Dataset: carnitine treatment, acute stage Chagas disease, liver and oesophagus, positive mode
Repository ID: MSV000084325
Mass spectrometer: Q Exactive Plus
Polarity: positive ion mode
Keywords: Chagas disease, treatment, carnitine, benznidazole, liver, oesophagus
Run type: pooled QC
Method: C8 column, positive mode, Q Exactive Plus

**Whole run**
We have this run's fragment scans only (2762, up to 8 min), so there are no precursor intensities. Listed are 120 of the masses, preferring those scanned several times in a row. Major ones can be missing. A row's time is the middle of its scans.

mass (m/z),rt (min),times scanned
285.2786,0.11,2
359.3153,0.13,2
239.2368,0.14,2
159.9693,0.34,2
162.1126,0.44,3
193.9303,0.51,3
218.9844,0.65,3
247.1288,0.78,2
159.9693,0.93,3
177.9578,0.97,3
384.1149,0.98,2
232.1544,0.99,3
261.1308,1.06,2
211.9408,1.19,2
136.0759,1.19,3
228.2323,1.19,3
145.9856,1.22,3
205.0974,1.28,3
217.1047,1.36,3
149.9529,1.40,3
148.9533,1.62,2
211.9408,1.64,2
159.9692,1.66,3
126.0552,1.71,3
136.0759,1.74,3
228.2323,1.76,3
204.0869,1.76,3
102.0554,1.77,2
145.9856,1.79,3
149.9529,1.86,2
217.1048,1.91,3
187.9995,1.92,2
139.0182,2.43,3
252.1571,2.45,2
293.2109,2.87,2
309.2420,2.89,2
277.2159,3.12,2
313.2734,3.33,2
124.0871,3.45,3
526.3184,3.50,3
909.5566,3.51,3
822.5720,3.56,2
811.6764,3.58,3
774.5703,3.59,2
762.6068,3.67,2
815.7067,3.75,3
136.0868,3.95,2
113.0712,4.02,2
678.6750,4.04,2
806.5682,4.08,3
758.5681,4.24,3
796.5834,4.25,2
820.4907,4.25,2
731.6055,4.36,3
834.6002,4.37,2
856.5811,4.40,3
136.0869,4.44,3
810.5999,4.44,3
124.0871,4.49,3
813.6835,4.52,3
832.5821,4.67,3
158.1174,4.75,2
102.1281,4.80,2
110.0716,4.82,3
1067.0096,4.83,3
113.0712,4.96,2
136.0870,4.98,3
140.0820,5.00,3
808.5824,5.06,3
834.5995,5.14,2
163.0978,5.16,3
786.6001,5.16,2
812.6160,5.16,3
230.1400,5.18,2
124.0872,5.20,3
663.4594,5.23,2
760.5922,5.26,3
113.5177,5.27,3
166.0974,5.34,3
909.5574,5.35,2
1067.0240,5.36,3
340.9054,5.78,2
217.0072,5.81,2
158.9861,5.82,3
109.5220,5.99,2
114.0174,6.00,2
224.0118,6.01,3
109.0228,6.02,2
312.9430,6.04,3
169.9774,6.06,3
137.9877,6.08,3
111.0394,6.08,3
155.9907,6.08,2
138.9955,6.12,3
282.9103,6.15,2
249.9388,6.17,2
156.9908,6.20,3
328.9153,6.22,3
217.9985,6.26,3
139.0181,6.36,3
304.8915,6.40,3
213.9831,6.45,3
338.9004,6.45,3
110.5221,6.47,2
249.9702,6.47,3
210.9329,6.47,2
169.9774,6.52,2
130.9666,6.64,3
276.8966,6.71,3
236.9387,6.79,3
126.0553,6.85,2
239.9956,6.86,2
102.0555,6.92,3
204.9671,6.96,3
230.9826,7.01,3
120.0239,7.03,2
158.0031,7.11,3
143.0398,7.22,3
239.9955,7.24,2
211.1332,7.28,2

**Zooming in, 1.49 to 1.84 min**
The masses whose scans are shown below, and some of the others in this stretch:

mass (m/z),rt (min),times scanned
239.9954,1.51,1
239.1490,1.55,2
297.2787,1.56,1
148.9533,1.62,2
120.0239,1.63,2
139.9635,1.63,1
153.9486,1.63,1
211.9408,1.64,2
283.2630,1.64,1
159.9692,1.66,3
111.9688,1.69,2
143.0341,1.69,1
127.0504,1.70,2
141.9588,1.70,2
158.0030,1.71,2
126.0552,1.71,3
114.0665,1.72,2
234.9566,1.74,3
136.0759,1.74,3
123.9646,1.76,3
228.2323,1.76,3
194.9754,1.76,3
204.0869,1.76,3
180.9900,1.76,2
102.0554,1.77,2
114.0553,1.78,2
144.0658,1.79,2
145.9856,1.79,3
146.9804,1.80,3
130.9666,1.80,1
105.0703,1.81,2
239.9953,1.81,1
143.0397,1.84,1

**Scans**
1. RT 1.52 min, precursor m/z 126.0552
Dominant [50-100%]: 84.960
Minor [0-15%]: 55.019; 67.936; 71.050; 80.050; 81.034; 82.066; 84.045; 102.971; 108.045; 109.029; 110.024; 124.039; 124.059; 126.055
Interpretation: Tentative composition C6H8NO2+. Much of the strong signal is not assigned to this ion.

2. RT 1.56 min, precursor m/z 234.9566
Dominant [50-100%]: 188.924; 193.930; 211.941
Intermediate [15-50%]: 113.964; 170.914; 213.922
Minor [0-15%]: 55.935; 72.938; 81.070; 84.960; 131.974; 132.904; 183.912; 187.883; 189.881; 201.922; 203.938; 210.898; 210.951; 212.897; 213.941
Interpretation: Reads as inorganic or metal-containing ion.

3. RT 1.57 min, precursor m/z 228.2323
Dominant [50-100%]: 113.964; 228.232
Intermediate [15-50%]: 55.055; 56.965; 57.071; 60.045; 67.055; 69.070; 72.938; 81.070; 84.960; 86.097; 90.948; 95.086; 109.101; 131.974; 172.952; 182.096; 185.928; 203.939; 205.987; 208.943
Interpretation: Tentative composition C14H30NO+.

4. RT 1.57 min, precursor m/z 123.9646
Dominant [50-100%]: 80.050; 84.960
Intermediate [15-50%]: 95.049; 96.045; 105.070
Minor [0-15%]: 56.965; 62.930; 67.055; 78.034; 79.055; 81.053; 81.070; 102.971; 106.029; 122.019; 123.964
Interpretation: Unknown.

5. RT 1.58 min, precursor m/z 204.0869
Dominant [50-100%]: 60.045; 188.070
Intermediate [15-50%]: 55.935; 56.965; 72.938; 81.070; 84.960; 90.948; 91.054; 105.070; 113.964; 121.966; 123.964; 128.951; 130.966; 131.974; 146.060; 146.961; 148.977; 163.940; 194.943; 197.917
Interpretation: Ion formula C8H14NO5+; adduct and structure open. This scan alone may not settle the call. Much of the strong signal is not assigned to this ion.

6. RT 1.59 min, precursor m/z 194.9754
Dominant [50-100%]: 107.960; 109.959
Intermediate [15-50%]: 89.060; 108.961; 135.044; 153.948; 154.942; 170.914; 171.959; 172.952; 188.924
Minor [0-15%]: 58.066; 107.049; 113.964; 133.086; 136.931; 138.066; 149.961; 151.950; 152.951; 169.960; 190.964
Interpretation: Reads as inorganic or metal-containing ion.

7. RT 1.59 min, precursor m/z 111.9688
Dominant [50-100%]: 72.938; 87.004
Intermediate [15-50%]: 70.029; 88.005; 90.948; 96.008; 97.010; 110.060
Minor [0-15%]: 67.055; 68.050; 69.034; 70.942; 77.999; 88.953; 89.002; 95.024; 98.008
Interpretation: No confident match or formula.

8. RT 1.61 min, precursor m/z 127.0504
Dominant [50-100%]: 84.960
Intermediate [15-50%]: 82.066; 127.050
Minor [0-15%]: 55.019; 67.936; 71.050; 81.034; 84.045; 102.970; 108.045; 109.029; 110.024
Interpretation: Likely formula C5H6N2O2 ([M+H]+, ion C5H7N2O2+).

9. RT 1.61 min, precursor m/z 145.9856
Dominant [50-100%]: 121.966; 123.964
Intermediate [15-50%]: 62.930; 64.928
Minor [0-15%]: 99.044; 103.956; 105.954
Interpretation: Reads as inorganic or metal-containing ion.

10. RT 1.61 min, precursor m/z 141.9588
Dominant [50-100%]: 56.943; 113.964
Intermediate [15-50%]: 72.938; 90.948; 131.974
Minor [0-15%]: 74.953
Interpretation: Reads as inorganic or metal-containing ion.

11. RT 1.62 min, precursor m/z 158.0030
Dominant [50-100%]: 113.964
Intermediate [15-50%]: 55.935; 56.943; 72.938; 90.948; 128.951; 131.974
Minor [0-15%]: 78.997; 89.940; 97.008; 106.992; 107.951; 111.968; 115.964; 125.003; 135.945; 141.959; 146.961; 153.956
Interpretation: Reads as inorganic or metal-containing ion.

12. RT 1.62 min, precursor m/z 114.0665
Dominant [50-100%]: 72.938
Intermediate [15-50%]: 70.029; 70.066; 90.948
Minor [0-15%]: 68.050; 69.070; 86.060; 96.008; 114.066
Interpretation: Tentative composition C4H8N3O+.

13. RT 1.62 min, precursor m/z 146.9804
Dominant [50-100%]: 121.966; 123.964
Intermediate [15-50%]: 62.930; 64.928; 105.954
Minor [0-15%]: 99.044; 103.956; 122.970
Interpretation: Reads as inorganic or metal-containing ion.

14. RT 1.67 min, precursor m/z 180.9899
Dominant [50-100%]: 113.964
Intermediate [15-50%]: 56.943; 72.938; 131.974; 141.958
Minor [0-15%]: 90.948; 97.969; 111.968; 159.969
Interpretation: Reads as inorganic or metal-containing ion.

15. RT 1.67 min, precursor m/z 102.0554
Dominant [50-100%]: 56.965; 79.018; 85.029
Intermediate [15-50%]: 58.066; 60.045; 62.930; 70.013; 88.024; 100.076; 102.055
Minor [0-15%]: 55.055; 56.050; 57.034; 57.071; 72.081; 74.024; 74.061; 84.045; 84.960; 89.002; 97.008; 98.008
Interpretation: Tentative composition C4H8NO2+. Much of the strong signal is not assigned to this ion.

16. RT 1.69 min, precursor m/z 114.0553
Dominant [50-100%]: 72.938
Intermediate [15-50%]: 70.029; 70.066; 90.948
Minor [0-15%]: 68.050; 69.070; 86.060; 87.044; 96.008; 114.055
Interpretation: Likely formula C5H7NO2 ([M+H]+, ion C5H8NO2+).

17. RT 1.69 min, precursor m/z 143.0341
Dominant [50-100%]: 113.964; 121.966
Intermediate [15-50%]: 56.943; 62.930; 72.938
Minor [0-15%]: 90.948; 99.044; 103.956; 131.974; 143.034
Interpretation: Ion formula C6H7O4+; adduct and structure open. This scan alone may not settle the call. Much of the strong signal is not assigned to this ion.

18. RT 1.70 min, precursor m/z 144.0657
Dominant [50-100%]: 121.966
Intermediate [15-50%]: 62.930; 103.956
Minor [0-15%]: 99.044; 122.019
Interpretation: Ion formula C6H10NO3+; adduct and structure open. This scan alone may not settle the call. Much of the strong signal is not assigned to this ion.

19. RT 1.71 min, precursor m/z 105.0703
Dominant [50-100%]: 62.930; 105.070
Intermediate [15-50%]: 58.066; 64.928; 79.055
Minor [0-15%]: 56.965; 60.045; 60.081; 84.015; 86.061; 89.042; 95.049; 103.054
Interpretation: Tentative composition C8H9+. May be an in-source fragment. Much of the strong signal is not assigned to this ion.

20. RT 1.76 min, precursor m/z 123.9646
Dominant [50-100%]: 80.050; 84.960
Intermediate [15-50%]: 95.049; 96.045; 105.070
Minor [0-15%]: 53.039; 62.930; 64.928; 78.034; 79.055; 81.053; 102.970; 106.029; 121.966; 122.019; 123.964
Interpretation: No confident match or formula.

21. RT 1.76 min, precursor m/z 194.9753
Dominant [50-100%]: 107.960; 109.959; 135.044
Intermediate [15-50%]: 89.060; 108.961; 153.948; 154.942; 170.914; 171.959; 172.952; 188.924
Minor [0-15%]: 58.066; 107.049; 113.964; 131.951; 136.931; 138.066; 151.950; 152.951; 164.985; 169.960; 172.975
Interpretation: Reads as inorganic or metal-containing ion.

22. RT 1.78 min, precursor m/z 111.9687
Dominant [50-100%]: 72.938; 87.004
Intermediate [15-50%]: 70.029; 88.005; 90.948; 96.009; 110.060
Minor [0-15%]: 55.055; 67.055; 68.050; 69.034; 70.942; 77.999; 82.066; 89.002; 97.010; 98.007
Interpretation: No annotation.

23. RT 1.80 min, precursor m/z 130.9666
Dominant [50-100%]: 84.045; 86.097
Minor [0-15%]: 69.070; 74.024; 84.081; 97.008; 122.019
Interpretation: Unassigned.

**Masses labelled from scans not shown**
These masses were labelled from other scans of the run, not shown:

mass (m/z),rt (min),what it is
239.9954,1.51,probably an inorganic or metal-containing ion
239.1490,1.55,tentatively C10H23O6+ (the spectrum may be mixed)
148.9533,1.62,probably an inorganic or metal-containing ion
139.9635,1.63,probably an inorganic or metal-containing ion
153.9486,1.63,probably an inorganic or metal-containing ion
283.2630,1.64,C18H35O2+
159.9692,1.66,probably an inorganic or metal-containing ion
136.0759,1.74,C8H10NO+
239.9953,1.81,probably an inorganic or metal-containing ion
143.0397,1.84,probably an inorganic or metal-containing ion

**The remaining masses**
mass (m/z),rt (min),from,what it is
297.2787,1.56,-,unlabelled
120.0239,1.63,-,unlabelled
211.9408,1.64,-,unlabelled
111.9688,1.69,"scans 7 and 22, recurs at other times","unlabelled (perhaps background, or a peak's tail)"
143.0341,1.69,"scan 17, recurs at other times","probably C6H7O4+ (the spectrum may be mixed) (perhaps background, or a peak's tail)"
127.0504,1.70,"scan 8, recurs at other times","probably C5H6N2O2 [M+H]+ (perhaps background, or a peak's tail)"
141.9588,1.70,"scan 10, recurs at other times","probably an inorganic or metal-containing ion (perhaps background, or a peak's tail)"
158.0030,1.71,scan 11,probably an inorganic or metal-containing ion
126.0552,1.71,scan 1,tentatively C6H8NO2+ (the spectrum may be mixed)
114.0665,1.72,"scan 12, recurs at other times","tentatively C4H8N3O+ (perhaps background, or a peak's tail)"
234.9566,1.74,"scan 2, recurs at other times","probably an inorganic or metal-containing ion (perhaps background, or a peak's tail)"
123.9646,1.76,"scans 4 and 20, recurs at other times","unlabelled (perhaps background, or a peak's tail)"
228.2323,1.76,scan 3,tentatively C14H30NO+
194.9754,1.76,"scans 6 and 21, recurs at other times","probably an inorganic or metal-containing ion (perhaps background, or a peak's tail)"
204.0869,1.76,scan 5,probably C8H14NO5+ (the spectrum may be mixed)
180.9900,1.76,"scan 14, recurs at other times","probably an inorganic or metal-containing ion (perhaps background, or a peak's tail)"
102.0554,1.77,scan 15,tentatively C4H8NO2+ (the spectrum may be mixed)
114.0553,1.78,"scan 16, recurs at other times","probably C5H7NO2 [M+H]+ (perhaps background, or a peak's tail)"
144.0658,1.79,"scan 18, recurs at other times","probably C6H10NO3+ (the spectrum may be mixed) (perhaps background, or a peak's tail)"
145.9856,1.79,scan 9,probably an inorganic or metal-containing ion
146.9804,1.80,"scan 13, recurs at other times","probably an inorganic or metal-containing ion (perhaps background, or a peak's tail)"
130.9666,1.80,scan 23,unlabelled
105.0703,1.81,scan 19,tentatively C8H9+ (the spectrum may be mixed)